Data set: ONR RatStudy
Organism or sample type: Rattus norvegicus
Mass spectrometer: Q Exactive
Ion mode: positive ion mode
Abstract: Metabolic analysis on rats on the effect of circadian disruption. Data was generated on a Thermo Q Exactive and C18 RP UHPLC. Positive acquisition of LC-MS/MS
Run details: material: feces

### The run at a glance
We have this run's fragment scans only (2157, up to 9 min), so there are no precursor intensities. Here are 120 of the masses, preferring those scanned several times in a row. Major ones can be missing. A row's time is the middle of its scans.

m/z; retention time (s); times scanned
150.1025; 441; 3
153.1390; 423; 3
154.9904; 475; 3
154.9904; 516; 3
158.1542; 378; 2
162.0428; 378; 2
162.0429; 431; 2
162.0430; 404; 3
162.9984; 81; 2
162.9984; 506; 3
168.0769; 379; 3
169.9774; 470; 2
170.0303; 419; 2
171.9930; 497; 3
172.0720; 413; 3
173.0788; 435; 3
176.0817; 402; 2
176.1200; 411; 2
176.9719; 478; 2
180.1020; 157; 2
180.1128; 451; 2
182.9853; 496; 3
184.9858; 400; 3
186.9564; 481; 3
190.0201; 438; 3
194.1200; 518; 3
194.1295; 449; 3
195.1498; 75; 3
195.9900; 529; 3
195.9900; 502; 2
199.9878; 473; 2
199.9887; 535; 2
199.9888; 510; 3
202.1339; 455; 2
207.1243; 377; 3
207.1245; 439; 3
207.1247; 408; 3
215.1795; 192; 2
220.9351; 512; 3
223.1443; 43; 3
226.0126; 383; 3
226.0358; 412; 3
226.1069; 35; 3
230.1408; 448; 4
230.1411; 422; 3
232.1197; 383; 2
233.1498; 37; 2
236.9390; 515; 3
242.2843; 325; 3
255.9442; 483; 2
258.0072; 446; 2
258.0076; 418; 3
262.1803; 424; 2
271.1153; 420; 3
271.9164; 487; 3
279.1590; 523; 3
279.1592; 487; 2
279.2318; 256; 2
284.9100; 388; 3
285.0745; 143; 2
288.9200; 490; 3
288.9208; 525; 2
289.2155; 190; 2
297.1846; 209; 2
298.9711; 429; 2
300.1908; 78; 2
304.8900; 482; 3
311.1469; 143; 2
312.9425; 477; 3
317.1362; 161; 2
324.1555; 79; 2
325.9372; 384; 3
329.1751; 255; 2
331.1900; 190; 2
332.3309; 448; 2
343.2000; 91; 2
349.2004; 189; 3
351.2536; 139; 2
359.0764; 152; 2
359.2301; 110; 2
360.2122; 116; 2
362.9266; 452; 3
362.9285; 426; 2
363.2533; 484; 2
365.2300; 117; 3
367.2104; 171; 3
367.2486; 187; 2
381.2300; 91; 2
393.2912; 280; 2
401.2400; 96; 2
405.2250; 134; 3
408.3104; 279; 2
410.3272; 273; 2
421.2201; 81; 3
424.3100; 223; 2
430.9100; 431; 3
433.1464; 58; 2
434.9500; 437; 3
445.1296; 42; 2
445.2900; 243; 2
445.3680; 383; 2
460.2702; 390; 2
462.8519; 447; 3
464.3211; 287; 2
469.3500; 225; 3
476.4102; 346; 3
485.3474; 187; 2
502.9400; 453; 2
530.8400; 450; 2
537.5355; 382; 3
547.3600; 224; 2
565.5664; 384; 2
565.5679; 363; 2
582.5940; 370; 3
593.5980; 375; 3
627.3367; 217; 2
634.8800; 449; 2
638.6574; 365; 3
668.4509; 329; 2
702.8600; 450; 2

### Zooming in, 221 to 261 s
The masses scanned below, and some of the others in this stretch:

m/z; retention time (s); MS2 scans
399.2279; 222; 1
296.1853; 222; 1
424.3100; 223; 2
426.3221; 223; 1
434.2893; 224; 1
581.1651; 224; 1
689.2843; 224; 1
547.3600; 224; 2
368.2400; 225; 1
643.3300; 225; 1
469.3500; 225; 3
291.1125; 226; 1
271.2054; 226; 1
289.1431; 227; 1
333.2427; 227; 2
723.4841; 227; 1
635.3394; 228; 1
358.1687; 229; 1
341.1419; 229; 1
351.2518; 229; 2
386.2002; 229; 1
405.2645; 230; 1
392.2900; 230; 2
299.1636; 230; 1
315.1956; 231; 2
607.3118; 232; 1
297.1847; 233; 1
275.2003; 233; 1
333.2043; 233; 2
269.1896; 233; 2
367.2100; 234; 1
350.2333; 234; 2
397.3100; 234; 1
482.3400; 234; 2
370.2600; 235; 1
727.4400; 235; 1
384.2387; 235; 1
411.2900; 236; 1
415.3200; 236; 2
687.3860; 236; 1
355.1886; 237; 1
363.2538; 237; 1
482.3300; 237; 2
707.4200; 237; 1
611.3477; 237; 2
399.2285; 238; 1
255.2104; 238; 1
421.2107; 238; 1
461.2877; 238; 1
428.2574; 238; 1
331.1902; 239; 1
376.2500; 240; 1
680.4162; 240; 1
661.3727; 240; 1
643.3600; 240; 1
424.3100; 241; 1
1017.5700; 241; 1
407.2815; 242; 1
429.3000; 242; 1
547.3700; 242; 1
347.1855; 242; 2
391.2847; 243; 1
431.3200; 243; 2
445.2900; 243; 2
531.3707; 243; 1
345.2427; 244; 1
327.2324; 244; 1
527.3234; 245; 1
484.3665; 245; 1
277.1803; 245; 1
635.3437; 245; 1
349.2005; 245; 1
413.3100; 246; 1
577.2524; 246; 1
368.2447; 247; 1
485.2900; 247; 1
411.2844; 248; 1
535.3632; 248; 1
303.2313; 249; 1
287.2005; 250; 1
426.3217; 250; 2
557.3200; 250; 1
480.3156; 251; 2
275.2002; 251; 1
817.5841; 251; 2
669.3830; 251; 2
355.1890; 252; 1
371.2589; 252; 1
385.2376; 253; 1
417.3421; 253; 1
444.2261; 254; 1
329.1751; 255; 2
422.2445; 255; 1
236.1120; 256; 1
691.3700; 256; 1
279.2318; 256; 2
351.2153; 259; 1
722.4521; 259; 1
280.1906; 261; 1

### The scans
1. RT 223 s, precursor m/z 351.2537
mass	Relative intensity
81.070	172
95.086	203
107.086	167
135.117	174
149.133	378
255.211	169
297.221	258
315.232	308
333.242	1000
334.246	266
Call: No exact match. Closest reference: Alfaxalone, CC(=O)C1CCC2C3CCC4CC(O)CCC4(C)C3C(=O)CC12C ([M+H]+ 333.2424), shifted by +18.0106 (+H2O). Ion formula C21H35O4+. The link is tentative.
Assigned peaks: m/z 333.242 C21H33O3+ (H2O lost); m/z 315.232 C21H31O2+ (2 H2O lost); m/z 297.221 C21H29O+ (3 H2O lost); m/z 255.211 C19H27+; m/z 149.133 C11H17+; m/z 135.117 C10H15+; m/z 107.086 C8H11+; m/z 95.086 C7H11+; m/z 81.070 C6H9+

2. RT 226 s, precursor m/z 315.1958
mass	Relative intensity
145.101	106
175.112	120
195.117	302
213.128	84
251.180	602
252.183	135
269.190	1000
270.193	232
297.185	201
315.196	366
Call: The ion is C20H27O3+. Class: Prenol lipids.
Assigned peaks: m/z 315.196 precursor; m/z 297.185 C20H25O2+ (H2O lost); m/z 269.190 C19H25O+ (CH2O2 lost); m/z 251.180 C19H23+ (CH2O2 + H2O lost); m/z 213.128 C15H17O+; m/z 195.117 C15H15+; m/z 175.112 C12H15O+; m/z 145.101 C11H13+

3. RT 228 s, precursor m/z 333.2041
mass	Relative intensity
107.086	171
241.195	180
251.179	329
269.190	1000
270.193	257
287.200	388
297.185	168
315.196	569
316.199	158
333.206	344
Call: The ion is C20H29O4+.
Assigned peaks: m/z 333.206 precursor; m/z 315.196 C20H27O3+ (H2O lost); m/z 297.185 C20H25O2+ (2 H2O lost); m/z 287.200 C19H27O2+ (CH2O2 lost); m/z 269.190 C19H25O+ (CH2O2 + H2O lost); m/z 251.179 C19H23+; m/z 241.195 C18H25+ (C2H4O4 lost); m/z 107.086 C8H11+

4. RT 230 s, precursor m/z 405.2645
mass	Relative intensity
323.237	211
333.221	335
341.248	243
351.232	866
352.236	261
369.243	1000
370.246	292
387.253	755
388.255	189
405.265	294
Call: Ion C24H37O5+, likely [M+H]+ of C24H36O5; structure open. Class: Steroids and steroid derivatives.
Structure candidates for C24H36O5 [M+H]+, most likely first: 12alpha-hydroxy-3,7-diketocholanic acid, CC(CCC(=O)O)C1CCC2C3C(=O)CC4CC(=O)CCC4(C)C3CC(O)C12C, p=15%; 3alpha,12alpha-Dihydroxy-6-oxo-5beta-chol-7-en-24-oic Acid, CC(CCC(=O)O)C1CCC2C3=CC(=O)C4CC(O)CCC4(C)C3CC(O)C21C, p=9%; 6,7-diketolithocholic acid, CC(CCC(=O)O)C1CCC2C3C(=O)C(=O)C4CC(O)CCC4(C)C3CCC12C, p=4%; 3alpha-Hydroxy-1,7-dioxo-5beta-cholan-24-oic Acid, CC(CCC(=O)O)C1CCC2C3C(=O)CC4CC(O)CC(=O)C4(C)C3CCC12C, p=4%; 2beta,3beta-Dihydroxy-6-oxo-5alpha-chol-7-en-24-oic acid, CC(CCC(=O)O)C1CCC2C3=CC(=O)C4CC(O)C(O)CC4(C)C3CCC21C, p=3%; something else, p=65%
Assigned peaks: m/z 405.265 precursor; m/z 387.253 C24H35O4+ (H2O lost); m/z 369.243 C24H33O3+ (2 H2O lost); m/z 351.232 C24H31O2+ (3 H2O lost); m/z 341.248 C23H33O2+ (CH2O2 + H2O lost); m/z 333.221 C24H29O+; m/z 323.237 C23H31O+

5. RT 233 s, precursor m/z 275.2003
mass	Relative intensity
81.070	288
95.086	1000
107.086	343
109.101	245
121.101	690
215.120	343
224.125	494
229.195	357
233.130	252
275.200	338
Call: The ion is C18H27O2+.
Assigned peaks: m/z 275.200 precursor; m/z 229.195 C17H25+ (CH2O2 lost); m/z 121.101 C9H13+; m/z 109.101 C8H13+; m/z 107.086 C8H11+; m/z 95.086 C7H11+; m/z 81.070 C6H9+

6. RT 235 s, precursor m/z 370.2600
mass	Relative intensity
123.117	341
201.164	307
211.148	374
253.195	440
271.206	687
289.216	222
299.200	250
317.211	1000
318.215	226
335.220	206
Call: Ion C20H36NO5+, likely [M+NH4]+ of C20H32O5; structure open.
Assigned peaks: m/z 335.220 C20H31O4+ (H2O + NH3 lost); m/z 317.211 C20H29O3+ (2 H2O + NH3 lost); m/z 299.200 C20H27O2+; m/z 289.216 C19H29O2+; m/z 271.206 C19H27O+; m/z 253.195 C19H25+; m/z 201.164 C15H21+; m/z 123.117 C9H15+

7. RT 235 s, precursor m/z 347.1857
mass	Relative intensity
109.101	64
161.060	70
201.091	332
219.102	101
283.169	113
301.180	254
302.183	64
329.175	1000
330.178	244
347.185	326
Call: The ion is C20H27O5+. Class: Prenol lipids.
Assigned peaks: m/z 347.185 precursor; m/z 329.175 C20H25O4+ (H2O lost); m/z 301.180 C19H25O3+ (CH2O2 lost); m/z 283.169 C19H23O2+ (CH2O2 + H2O lost); m/z 219.102 C13H15O3+; m/z 201.091 C13H13O2+; m/z 161.060 C10H9O2+; m/z 109.101 C8H13+

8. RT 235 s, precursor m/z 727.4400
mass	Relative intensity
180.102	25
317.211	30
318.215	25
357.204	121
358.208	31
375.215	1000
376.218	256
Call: Appears at about the same time as scan 6, and together they fit one molecule, C20H32O5, as [M+NH4]+ there and [2M+Na]+ here. So this ion is probably C40H64NaO10+.
Assigned peaks: m/z 375.215 C20H32NaO5+

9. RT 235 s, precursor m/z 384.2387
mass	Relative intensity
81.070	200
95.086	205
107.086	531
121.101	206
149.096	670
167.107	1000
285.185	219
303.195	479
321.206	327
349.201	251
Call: Ion C20H34NO6+, likely [M+NH4]+ of C20H30O6; structure open.
Assigned peaks: m/z 349.201 C20H29O5+ (H2O + NH3 lost); m/z 321.206 C19H29O4+ (CH5NO2 lost); m/z 303.195 C19H27O3+; m/z 285.185 C19H25O2+; m/z 167.107 C10H15O2+; m/z 149.096 C10H13O+; m/z 121.101 C9H13+; m/z 107.086 C8H11+; m/z 95.086 C7H11+; m/z 81.070 C6H9+

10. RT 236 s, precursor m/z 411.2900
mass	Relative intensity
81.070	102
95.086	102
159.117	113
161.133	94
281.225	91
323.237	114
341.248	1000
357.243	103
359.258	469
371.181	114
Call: The ion is C27H39O3+. Class: Steroids and steroid derivatives.
Assigned peaks: m/z 359.258 C23H35O3+ (C4H4 lost); m/z 357.243 C23H33O3+ (C4H6 lost); m/z 341.248 C23H33O2+ (C4H6O lost); m/z 323.237 C23H31O+ (C4H8O2 lost); m/z 281.225 C21H29+; m/z 161.133 C12H17+; m/z 159.117 C12H15+; m/z 95.086 C7H11+; m/z 81.070 C6H9+

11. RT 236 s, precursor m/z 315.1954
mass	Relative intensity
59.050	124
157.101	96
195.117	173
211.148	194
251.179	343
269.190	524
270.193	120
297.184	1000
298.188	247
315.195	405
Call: The ion is C20H27O3+. Class: Prenol lipids.
Assigned peaks: m/z 315.195 precursor; m/z 297.184 C20H25O2+ (H2O lost); m/z 269.190 C19H25O+ (CH2O2 lost); m/z 251.179 C19H23+ (CH2O2 + H2O lost); m/z 211.148 C16H19+; m/z 195.117 C15H15+; m/z 157.101 C12H13+; m/z 59.050 C3H7O+

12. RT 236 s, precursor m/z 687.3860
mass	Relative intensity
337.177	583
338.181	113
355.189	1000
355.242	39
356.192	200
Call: The ion is C40H56NaO8+.
Assigned peaks: m/z 337.177 C20H26NaO3+

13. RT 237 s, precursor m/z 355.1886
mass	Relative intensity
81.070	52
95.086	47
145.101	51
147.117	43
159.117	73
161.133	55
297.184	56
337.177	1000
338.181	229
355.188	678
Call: Ion C20H28NaO4+, likely [M+Na]+ of C20H28O4; structure open. Class: Prenol lipids.
Assigned peaks: m/z 355.188 precursor; m/z 337.177 C20H26NaO3+ (H2O lost); m/z 161.133 C12H17+; m/z 159.117 C12H15+; m/z 147.117 C11H15+; m/z 145.101 C11H13+; m/z 95.086 C7H11+; m/z 81.070 C6H9+

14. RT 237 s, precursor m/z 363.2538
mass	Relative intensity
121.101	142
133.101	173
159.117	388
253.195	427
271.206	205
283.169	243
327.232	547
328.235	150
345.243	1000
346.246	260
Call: Ion C22H35O4+, likely [M+H]+ of C22H34O4; structure open. Class: Steroids and steroid derivatives.
Structure candidates, most likely first: Dinorhyocholic acid, CC(C(=O)O)C1CCC2C3C(O)C(O)C4CC(O)CCC4(C)C3CCC12C as [M+H-H2O]+, p=12%; CC1C(=O)OC2CC3C4CCC5CC(O)C(O)CC5(C)C4CCC3(C)C21 as [M+H]+, p=9%; CC(C(=O)O)C1CCC2C3CCC4CC(O)CCC4(C)C3C(=O)CC12C as [M+H]+, p=8%; Dinoravicholic acid, CC(C(=O)O)C1C(O)CC2C3C(O)CC4CC(O)CCC4(C)C3CCC21C as [M+H-H2O]+, p=7%; something else, p=64%
Assigned peaks: m/z 345.243 C22H33O3+ (H2O lost); m/z 327.232 C22H31O2+ (2 H2O lost); m/z 283.169 C19H23O2+; m/z 271.206 C19H27O+ (C3H8O3 lost); m/z 253.195 C19H25+; m/z 159.117 C12H15+; m/z 133.101 C10H13+; m/z 121.101 C9H13+

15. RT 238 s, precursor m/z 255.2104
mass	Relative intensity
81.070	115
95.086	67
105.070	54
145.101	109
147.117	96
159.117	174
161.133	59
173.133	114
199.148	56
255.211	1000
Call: The ion is C19H27+. Class: Steroids and steroid derivatives.
Assigned peaks: m/z 255.211 precursor; m/z 199.148 C15H19+ (C4H8 lost); m/z 173.133 C13H17+ (C6H10 lost); m/z 161.133 C12H17+ (C7H10 lost); m/z 159.117 C12H15+ (C7H12 lost); m/z 147.117 C11H15+; m/z 145.101 C11H13+; m/z 105.070 C8H9+; m/z 95.086 C7H11+; m/z 81.070 C6H9+

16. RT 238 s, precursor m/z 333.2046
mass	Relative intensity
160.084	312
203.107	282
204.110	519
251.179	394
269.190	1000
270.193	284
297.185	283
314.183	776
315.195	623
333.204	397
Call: Ion C20H29O4+, likely [M+H]+ of C20H28O4; structure open.
Structure candidates for C20H28O4 [M+H]+, most likely first: C=C1C(=O)C23CCC4C(C)(C(=O)O)CCCC4(C)C2CCC1(O)C3, p=10%; C=C1C(=O)C23CCC4C(C)(C(=O)O)CCCC4(C)C2C(O)CC1C3, p=4%; 9-Hydroxy-15-oxokaur-16-en-19-oic acid, C=C1C(=O)C23CCC4C(C)(C(=O)O)CCCC4(C)C2(O)CCC1C3, p=3%; something else, p=83%
Assigned peaks: m/z 333.204 precursor; m/z 315.195 C20H27O3+ (H2O lost); m/z 297.185 C20H25O2+ (2 H2O lost); m/z 269.190 C19H25O+ (CH2O2 + H2O lost); m/z 251.179 C19H23+; m/z 203.107 C13H15O2+

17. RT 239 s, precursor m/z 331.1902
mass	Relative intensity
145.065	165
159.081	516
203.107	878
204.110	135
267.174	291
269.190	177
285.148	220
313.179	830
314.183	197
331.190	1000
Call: The ion is C20H27O4+. Class: Prenol lipids.
Assigned peaks: m/z 331.190 precursor; m/z 313.179 C20H25O3+ (H2O lost); m/z 285.148 C18H21O3+ (C2H6O lost); m/z 269.190 C19H25O+ (CH2O3 lost); m/z 267.174 C19H23O+ (CH2O2 + H2O lost); m/z 203.107 C13H15O2+; m/z 159.081 C11H11O+; m/z 145.065 C10H9O+

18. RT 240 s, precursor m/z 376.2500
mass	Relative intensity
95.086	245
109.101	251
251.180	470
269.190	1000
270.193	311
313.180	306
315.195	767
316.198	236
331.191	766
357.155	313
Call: Candidate ion formulas, none certain: C22H34NO4+ 0.54. Under C22H34NO4+: fragments: 331.191 C20H27O4+, 315.195 C20H27O3+, 313.180 C20H25O3+, 269.190 C19H25O+, 251.180 C19H23+, 109.101 C8H13+, 95.086 C7H11+.

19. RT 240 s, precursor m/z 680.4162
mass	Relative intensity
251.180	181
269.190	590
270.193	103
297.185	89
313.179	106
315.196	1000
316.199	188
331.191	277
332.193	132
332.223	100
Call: Tentative composition C40H58NO8+.
Assigned peaks: m/z 332.223 C20H30NO3+; m/z 331.191 C20H27O4+; m/z 315.196 C20H27O3+; m/z 313.179 C20H25O3+; m/z 297.185 C20H25O2+; m/z 269.190 C19H25O+; m/z 251.180 C19H23+

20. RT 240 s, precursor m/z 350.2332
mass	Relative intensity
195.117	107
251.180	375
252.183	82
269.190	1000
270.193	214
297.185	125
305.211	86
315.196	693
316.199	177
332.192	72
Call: Elutes with scan 13, and together they fit one molecule, C20H28O4, as [M+Na]+ there and [M+NH4]+ here. [M+NH4]+ of C20H28O4; a weak lead is CC(C)(O)c1ccc2c(c1)C(O)CC1C(C)(C(=O)O)CCCC21C or something close to it.
Structure candidates for C20H28O4 [M+NH4]+, most likely first: CC(C)(O)c1ccc2c(c1)C(O)CC1C(C)(C(=O)O)CCCC21C, p=28%; CC(CO)c1ccc2c(c1)C(O)CC1C(C)(C(=O)O)CCCC21C, p=12%; 1beta,7beta-Dihydroxydehydroabietic acid, CC(C)c1ccc2c(c1)C(O)CC1C(C)(C(=O)O)CCC(O)C21C, p=5%; CC(C)(O)c1ccc2c(c1)CCC1C(C)(C(=O)O)CCC(O)C21C, p=3%; CC(O)(CO)c1ccc2c(c1)CCC1C(C)(C(=O)O)CCCC21C, p=3%; something else, p=49%
Assigned peaks: m/z 315.196 C20H27O3+ (H2O + NH3 lost); m/z 305.211 C19H29O3+ (CH3NO lost); m/z 297.185 C20H25O2+ (2 H2O + NH3 lost); m/z 269.190 C19H25O+; m/z 251.180 C19H23+

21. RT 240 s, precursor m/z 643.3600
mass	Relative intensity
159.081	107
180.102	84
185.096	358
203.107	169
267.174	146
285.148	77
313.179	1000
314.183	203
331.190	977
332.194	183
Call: Tentative composition C40H51O7+. This ion alone may not settle the call.
Assigned peaks: m/z 331.190 C20H27O4+; m/z 313.179 C20H25O3+; m/z 285.148 C18H21O3+; m/z 267.174 C19H23O+; m/z 203.107 C13H15O2+; m/z 185.096 C13H13O+; m/z 159.081 C11H11O+

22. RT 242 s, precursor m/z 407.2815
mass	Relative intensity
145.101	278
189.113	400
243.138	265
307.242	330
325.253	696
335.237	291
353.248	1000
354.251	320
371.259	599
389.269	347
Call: Ion C24H39O5+, likely [M+H]+ of C24H38O5; structure open. Class: Steroids and steroid derivatives.
Structure candidates for C24H38O5 [M+H]+, most likely first: 3-alpha-7-beta-12-keto, CC(CCC(=O)O)C1CCC2C3C(O)CC4CC(O)CCC4(C)C3CC(=O)C12C, p=14%; CC(CCC(=O)O)C1CCC2C3CCC4CC(O)CCC4(C)C3C(O)C(=O)C12C, p=11%; 3alpha,9alpha-Dihydroxy-11-oxo-5beta-cholan-24-oic Acid, CC(CCC(=O)O)C1CCC2C3CCC4CC(O)CCC4(C)C3(O)C(=O)CC12C, p=5%; CC(CCC(=O)O)C1CC(=O)C2C3CCC4CC(O)CCC4(C)C3CC(O)C12C, p=3%; something else, p=67%
Assigned peaks: m/z 389.269 C24H37O4+ (H2O lost); m/z 371.259 C24H35O3+ (2 H2O lost); m/z 353.248 C24H33O2+ (3 H2O lost); m/z 335.237 C24H31O+; m/z 325.253 C23H33O+; m/z 307.242 C23H31+; m/z 189.113 C9H17O4+; m/z 145.101 C11H13+

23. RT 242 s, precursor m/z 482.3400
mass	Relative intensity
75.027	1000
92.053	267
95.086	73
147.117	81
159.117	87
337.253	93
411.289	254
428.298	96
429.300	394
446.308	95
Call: Small ions: 159.117 C12H15+, 147.117 C11H15+, 95.086 C7H11+.

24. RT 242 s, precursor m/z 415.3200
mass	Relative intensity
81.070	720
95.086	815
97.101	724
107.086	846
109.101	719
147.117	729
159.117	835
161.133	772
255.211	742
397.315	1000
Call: Small ions: 161.133 C12H17+, 159.117 C12H15+, 147.117 C11H15+, 109.101 C8H13+, 107.086 C8H11+, 97.101 C7H13+, 95.086 C7H11+, 81.070 C6H9+.

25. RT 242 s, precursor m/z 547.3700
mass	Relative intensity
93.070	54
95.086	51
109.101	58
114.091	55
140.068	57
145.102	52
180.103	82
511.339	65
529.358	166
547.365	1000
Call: Mass differences fit H2O to 529.358. Small ions: 145.102 C11H13+, 109.101 C8H13+, 95.086 C7H11+, 93.070 C7H9+.

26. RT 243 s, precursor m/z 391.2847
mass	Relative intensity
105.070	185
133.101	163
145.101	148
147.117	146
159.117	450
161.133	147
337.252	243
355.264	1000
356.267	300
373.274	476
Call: Likely cholic acid, CC(CCC(=O)O)C1CCC2C3C(O)CC4CC(O)CCC4(C)C3CC(O)C12C or a close isomer (C24H40O5, [M+H-H2O]+). Class: Steroids and steroid derivatives.
Structure candidates, most likely first: cholic acid, CC(CCC(=O)O)C1CCC2C3C(O)CC4CC(O)CCC4(C)C3CC(O)C12C as [M+H-H2O]+, p=35%; CC(CCC(=O)O)C1CCC2C3CCC4CC(O)CCC4(C)C34OC4CC12C as [M+H]+, p=4%; 3beta-Hydroxy-11-oxo-5beta-cholan-24-oic Acid, CC(CCC(=O)O)C1CCC2C3CCC4CC(O)CCC4(C)C3C(=O)CC12C as [M+H]+, p=4%; CC(CCC(=O)O)C1CCC2C3C(O)CC4CC(O)CCC4(C)C3C(O)CC12C as [M+H-H2O]+, p=4%; 3alpha,12alpha,15alpha-Trihydroxy-5beta-cholan-24-oic Acid, CC(CCC(=O)O)C1CC(O)C2C3CCC4CC(O)CCC4(C)C3CC(O)C12C as [M+H-H2O]+, p=4%; something else, p=49%
Assigned peaks: m/z 373.274 C24H37O3+ (H2O lost); m/z 355.264 C24H35O2+ (2 H2O lost); m/z 337.252 C24H33O+ (3 H2O lost); m/z 161.133 C12H17+; m/z 159.117 C12H15+; m/z 147.117 C11H15+; m/z 145.101 C11H13+; m/z 133.101 C10H13+; m/z 105.070 C8H9+

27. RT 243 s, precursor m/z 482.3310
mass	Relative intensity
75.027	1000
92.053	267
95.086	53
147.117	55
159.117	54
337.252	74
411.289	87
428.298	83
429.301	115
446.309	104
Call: Ion C27H48NO4S+, likely [M+H]+ of C27H47NO4S; structure open. Class: Steroids and steroid derivatives.
Structure candidates for C27H47NO4S [M+H]+, most likely first: CSCCNC(=O)CCC(C)C1CCC2C3C(O)CC4CC(O)CCC4(C)C3CC(O)C12C, p=45%; CSCCNC(=O)CCC(C)C1CCC2C3C(O)C(O)C4CC(O)CCC4(C)C3CCC12C, p=14%; CSCCNC(=O)CCC(C)C1C(O)CC2C3C(O)CC4CC(O)CCC4(C)C3CCC21C (in silico), p=3%; something else, p=38%
Assigned peaks: m/z 446.309 C27H44NO2S+ (2 H2O lost); m/z 429.301 C24H45O4S+ (C3H3N lost); m/z 428.298 C27H42NOS+ (3 H2O lost); m/z 337.252 C24H33O+; m/z 159.117 C12H15+; m/z 147.117 C11H15+; m/z 95.086 C7H11+; m/z 92.053 C3H10NS+; m/z 75.027 C3H7S+

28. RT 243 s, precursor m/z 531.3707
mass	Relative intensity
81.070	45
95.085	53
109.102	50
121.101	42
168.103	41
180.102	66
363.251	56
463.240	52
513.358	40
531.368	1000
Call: Tentative composition C32H51O6+. A better scan would help confirm this.
Assigned peaks: m/z 531.368 precursor; m/z 513.358 C32H49O5+ (H2O lost); m/z 363.251 C22H35O4+; m/z 121.101 C9H13+; m/z 109.102 C8H13+; m/z 95.085 C7H11+; m/z 81.070 C6H9+

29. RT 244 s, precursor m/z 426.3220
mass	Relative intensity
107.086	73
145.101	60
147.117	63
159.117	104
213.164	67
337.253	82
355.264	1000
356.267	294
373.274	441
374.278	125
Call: cholic acid, C24H40O5, [M+NH4]+, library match (level 2). SMILES CC(CCC(=O)O)C1CCC2C3C(O)CC4CC(O)CCC4(C)C3CC(O)C12C. Class: Steroids and steroid derivatives.
Assigned peaks: m/z 373.274 C24H37O3+ (2 H2O + NH3 lost); m/z 355.264 C24H35O2+; m/z 337.253 C24H33O+; m/z 213.164 C16H21+; m/z 159.117 C12H15+; m/z 147.117 C11H15+; m/z 145.101 C11H13+; m/z 107.086 C8H11+

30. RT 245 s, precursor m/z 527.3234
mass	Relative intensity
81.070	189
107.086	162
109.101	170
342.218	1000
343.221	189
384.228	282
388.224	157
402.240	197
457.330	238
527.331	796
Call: Small ions: 109.101 C8H13+, 107.086 C8H11+, 81.070 C6H9+.

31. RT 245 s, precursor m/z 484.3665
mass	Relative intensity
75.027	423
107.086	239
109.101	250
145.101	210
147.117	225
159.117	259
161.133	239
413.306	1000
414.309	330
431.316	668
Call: Ion C27H50NO6+, likely [M+NH4]+ of C27H46O6; structure open. Class: Steroids and steroid derivatives. A better scan would help confirm this.
Structure candidates for C27H46O6 [M+NH4]+, most likely first: CC(CCC(O)C(C)C(=O)O)C1CCC2C3C(O)CC4CC(O)CCC4(C)C3CC(O)C12C, p=10%; CC(CCCC(C)(O)C(=O)O)C1CCC2C3C(O)CC4CC(O)CCC4(C)C3CC(O)C12C, p=9%; something else, p=81%
Assigned peaks: m/z 431.316 C27H43O4+ (2 H2O + NH3 lost); m/z 413.306 C27H41O3+; m/z 161.133 C12H17+; m/z 159.117 C12H15+; m/z 147.117 C11H15+; m/z 145.101 C11H13+; m/z 109.101 C8H13+; m/z 107.086 C8H11+

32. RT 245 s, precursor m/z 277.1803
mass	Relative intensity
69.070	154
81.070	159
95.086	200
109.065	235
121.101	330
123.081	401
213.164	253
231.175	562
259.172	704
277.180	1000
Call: The ion is C17H25O3+.
Structure candidates for C17H24O3 [M+H]+, most likely first: 13-Keto-8(14)-Podocarpen-18-oic acid, CC1(C(=O)O)CCCC2(C)C3CCC(=O)C=C3CCC12, p=10%; something else, p=90%
Assigned peaks: m/z 277.180 precursor; m/z 231.175 C16H23O+ (CH2O2 lost); m/z 213.164 C16H21+ (CH2O2 + H2O lost); m/z 123.081 C8H11O+; m/z 121.101 C9H13+; m/z 109.065 C7H9O+; m/z 95.086 C7H11+; m/z 81.070 C6H9+; m/z 69.070 C5H9+

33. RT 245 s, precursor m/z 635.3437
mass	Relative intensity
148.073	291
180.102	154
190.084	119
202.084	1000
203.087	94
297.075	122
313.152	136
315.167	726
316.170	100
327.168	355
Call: Tentative composition C33H48N4NaO7+.
Assigned peaks: m/z 202.084 C10H13NNaO2+; m/z 190.084 C9H13NNaO2+; m/z 180.102 C10H14NO2+; m/z 148.073 C7H11NNaO+

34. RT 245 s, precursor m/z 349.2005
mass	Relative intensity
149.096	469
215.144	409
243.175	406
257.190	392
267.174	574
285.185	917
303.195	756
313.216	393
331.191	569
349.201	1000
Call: The ion is C20H29O5+.
Assigned peaks: m/z 349.201 precursor; m/z 331.191 C20H27O4+ (H2O lost); m/z 303.195 C19H27O3+ (CH2O2 lost); m/z 285.185 C19H25O2+ (CH2O2 + H2O lost); m/z 267.174 C19H23O+; m/z 257.190 C18H25O+ (C2H4O4 lost); m/z 243.175 C17H23O+; m/z 215.144 C15H19O+; m/z 149.096 C10H13O+

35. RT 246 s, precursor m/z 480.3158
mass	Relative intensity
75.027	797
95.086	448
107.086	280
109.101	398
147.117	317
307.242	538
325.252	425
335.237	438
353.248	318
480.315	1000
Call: Ion C27H46NO4S+, likely [M+H]+ of C27H45NO4S; structure open. Class: Steroids and steroid derivatives.
Structure candidates for C27H45NO4S [M+H]+, most likely first: CSCCNC(=O)C=CC(C)C1CCC2C3C(O)C(O)C4CC(O)CCC4(C)C3CCC12C (in silico), p=11%; CSCCNC(=O)CC=C(C)C1CCC2C3C(O)CC4CC(O)CCC4(C)C3CC(O)C12C (in silico), p=4%; something else, p=85%
Assigned peaks: m/z 480.315 precursor; m/z 353.248 C24H33O2+; m/z 335.237 C24H31O+; m/z 325.252 C23H33O+; m/z 147.117 C11H15+; m/z 109.101 C8H13+; m/z 107.086 C8H11+; m/z 95.086 C7H11+; m/z 75.027 C3H7S+

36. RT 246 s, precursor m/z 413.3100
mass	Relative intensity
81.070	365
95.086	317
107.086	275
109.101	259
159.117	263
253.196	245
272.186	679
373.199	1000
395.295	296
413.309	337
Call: Small ions: 159.117 C12H15+, 109.101 C8H13+, 107.086 C8H11+, 95.086 C7H11+, 81.070 C6H9+.

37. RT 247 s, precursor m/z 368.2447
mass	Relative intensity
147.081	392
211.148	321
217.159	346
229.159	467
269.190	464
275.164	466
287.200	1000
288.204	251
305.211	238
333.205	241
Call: Ion C20H34NO5+, likely [M+NH4]+ of C20H30O5; structure open.
Assigned peaks: m/z 333.205 C20H29O4+ (H2O + NH3 lost); m/z 305.211 C19H29O3+ (CH5NO2 lost); m/z 287.200 C19H27O2+; m/z 275.164 C17H23O3+; m/z 269.190 C19H25O+; m/z 217.159 C15H21O+; m/z 147.081 C10H11O+

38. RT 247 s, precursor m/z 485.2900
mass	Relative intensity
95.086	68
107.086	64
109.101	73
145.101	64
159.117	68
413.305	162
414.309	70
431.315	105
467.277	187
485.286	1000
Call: Ion C27H42NaO6+, likely [M+Na]+ of C27H42O6; structure open. A better scan would help confirm this.
Assigned peaks: m/z 485.286 precursor; m/z 467.277 C27H40NaO5+ (H2O lost); m/z 159.117 C12H15+; m/z 145.101 C11H13+; m/z 109.101 C8H13+; m/z 107.086 C8H11+; m/z 95.086 C7H11+

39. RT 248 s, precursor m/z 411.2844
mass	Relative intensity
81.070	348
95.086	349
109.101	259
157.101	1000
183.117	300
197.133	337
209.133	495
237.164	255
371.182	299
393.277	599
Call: Candidate ion formulas, none certain: C22H39N2O5+ 0.86. The first would be C22H38N2O5 as [M+H]+. Under C22H39N2O5+: fragments: 393.277 C22H37N2O4+, 209.133 C16H17+, 197.133 C15H17+, 183.117 C14H15+, 157.101 C12H13+, 109.101 C8H13+, 95.086 C7H11+, 81.070 C6H9+.

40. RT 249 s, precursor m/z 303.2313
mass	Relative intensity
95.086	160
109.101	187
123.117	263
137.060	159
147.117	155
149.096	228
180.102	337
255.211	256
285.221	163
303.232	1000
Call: The ion is C20H31O2+.
Assigned peaks: m/z 303.232 precursor; m/z 285.221 C20H29O+ (H2O lost); m/z 255.211 C19H27+ (CH4O2 lost); m/z 149.096 C10H13O+; m/z 147.117 C11H15+; m/z 137.060 C8H9O2+; m/z 123.117 C9H15+; m/z 109.101 C8H13+; m/z 95.086 C7H11+

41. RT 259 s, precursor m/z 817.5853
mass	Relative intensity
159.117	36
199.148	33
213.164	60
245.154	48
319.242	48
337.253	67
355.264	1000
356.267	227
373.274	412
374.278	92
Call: This mass peaks at the same time as that of scan 29, and the two masses fit one molecule, C24H40O5, as [M+NH4]+ there and [2M+H]+ here. That would make the ion C48H81O10+.
Assigned peaks: m/z 373.274 C24H37O3+; m/z 355.264 C24H35O2+; m/z 337.253 C24H33O+; m/z 319.242 C24H31+; m/z 245.154 C16H21O2+; m/z 213.164 C16H21+

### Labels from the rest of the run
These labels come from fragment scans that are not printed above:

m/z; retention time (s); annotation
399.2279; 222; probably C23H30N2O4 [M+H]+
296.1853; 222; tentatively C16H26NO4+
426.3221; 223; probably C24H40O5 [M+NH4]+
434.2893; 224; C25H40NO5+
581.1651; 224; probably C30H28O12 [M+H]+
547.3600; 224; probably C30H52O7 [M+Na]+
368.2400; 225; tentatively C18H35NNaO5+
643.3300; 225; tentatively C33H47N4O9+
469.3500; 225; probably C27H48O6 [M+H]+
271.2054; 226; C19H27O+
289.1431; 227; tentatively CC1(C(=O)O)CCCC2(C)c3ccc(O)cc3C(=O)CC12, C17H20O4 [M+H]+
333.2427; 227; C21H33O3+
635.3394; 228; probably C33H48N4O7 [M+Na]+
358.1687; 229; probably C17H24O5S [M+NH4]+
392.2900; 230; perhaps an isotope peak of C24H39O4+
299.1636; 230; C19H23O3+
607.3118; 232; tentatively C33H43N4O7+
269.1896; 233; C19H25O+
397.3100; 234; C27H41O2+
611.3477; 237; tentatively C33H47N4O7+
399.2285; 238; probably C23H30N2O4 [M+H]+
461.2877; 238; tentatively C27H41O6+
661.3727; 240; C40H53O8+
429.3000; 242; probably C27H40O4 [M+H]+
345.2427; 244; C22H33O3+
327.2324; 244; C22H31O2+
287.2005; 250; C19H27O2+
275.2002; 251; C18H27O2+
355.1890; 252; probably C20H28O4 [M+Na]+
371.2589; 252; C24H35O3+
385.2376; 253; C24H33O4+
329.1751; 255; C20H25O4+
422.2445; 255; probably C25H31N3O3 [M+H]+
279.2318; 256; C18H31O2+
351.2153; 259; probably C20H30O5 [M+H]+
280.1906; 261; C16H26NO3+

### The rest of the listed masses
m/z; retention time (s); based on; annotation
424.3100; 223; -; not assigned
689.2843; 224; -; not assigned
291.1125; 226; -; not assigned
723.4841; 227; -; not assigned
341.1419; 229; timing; probably [M+H]+ of the molecule that gives 358.1687 (C17H24O5S)
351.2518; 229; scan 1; C21H35O4+
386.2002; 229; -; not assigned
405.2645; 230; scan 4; probably C24H36O5 [M+H]+
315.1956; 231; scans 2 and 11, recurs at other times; C20H27O3+ (perhaps background, or a peak's tail)
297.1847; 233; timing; probably [M+H-2H2O]+ of the molecule that gives 350.2333 (C20H28O4)
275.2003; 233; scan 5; C18H27O2+
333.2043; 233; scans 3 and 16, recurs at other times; probably C20H28O4 [M+H]+ (perhaps background, or a peak's tail)
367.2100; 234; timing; probably [M+H]+ of the molecule that gives 384.2387 (C20H30O6)
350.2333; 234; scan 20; tentatively CC(C)(O)c1ccc2c(c1)C(O)CC1C(C)(C(=O)O)CCCC21C or an isomer, C20H28O4 [M+NH4]+
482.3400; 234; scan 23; not assigned
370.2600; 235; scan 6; probably C20H32O5 [M+NH4]+
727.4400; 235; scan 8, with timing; probably [2M+Na]+ of the molecule that gives 370.2600 (C20H32O5)
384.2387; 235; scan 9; probably C20H30O6 [M+NH4]+
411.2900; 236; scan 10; C27H39O3+
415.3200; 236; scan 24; not assigned
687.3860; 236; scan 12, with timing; probably [2M+Na]+ of the molecule that gives 350.2333 (C20H28O4)
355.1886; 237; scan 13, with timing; probably [M+Na]+ of the molecule that gives 350.2333 (C20H28O4)
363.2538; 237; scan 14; probably C22H34O4 [M+H]+
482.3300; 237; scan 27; probably C27H47NO4S [M+H]+
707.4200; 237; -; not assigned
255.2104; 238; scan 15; C19H27+
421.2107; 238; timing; probably [M+Na]+ of the molecule that gives 399.2285 (C23H30N2O4)
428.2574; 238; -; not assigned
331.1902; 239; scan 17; C20H27O4+
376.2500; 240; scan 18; not assigned
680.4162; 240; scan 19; tentatively C40H58NO8+
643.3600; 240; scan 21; tentatively C40H51O7+
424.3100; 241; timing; probably [M+NH4]+ of the molecule that gives 407.2815 (C24H38O5)
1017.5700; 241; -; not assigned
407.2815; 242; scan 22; probably C24H38O5 [M+H]+
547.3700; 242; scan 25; not assigned
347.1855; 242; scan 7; C20H27O5+
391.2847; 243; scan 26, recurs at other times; likely cholic acid or an isomer, C24H40O5 [M+H-H2O]+ (perhaps background, or a peak's tail)
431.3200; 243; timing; probably [M+H-2H2O]+ of the molecule that gives 484.3665 (C27H46O6)
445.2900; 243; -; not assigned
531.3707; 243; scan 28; tentatively C32H51O6+
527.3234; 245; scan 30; not assigned
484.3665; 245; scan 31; probably C27H46O6 [M+NH4]+
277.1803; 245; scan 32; C17H25O3+
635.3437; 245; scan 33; tentatively C33H48N4NaO7+
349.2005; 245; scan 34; C20H29O5+
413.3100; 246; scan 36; not assigned
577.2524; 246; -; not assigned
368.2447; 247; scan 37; probably C20H30O5 [M+NH4]+
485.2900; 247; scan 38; probably C27H42O6 [M+Na]+
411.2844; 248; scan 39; not assigned
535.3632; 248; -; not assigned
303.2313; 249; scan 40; C20H31O2+
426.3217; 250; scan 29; putatively cholic acid, C24H40O5 [M+NH4]+
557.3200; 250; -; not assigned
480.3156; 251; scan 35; probably C27H45NO4S [M+H]+
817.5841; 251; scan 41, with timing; probably [2M+H]+ of the molecule that gives 426.3217 (putatively cholic acid)
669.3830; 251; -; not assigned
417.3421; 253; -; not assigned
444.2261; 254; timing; probably [M+Na]+ of the molecule that gives 422.2445 (C25H31N3O3)
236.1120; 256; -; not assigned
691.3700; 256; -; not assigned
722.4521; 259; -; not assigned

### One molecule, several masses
- At 229 s, 2 masses probably come from one molecule, C17H24O5S: 358.1687 [M+NH4]+ and 341.1419 [M+H]+.
- At 234 s, 4 masses probably come from one molecule, tentatively CC(C)(O)c1ccc2c(c1)C(O)CC1C(C)(C(=O)O)CCCC21C or an isomer (C20H28O4): 350.2333 [M+NH4]+, 355.1886 [M+Na]+, 297.1847 [M+H-2H2O]+ and 687.3860 [2M+Na]+.
- At 235 s, 2 masses probably come from one molecule, C20H32O5: 370.2600 [M+NH4]+ and 727.4400 [2M+Na]+.
- At 235 s, 2 masses probably come from one molecule, C20H30O6: 384.2387 [M+NH4]+ and 367.2100 [M+H]+.
- At 238 s, 2 masses probably come from one molecule, C23H30N2O4: 399.2285 [M+H]+ and 421.2107 [M+Na]+.
- At 242 s, 2 masses probably come from one molecule, C24H38O5: 407.2815 [M+H]+ and 424.3100 [M+NH4]+.
- At 245 s, 2 masses probably come from one molecule, C27H46O6: 484.3665 [M+NH4]+ and 431.3200 [M+H-2H2O]+.
- At 250 s, 2 masses probably come from one molecule, putatively cholic acid (C24H40O5): 426.3217 [M+NH4]+ and 817.5841 [2M+H]+.
- At 255 s, 2 masses probably come from one molecule, C25H31N3O3: 422.2445 [M+H]+ and 444.2261 [M+Na]+.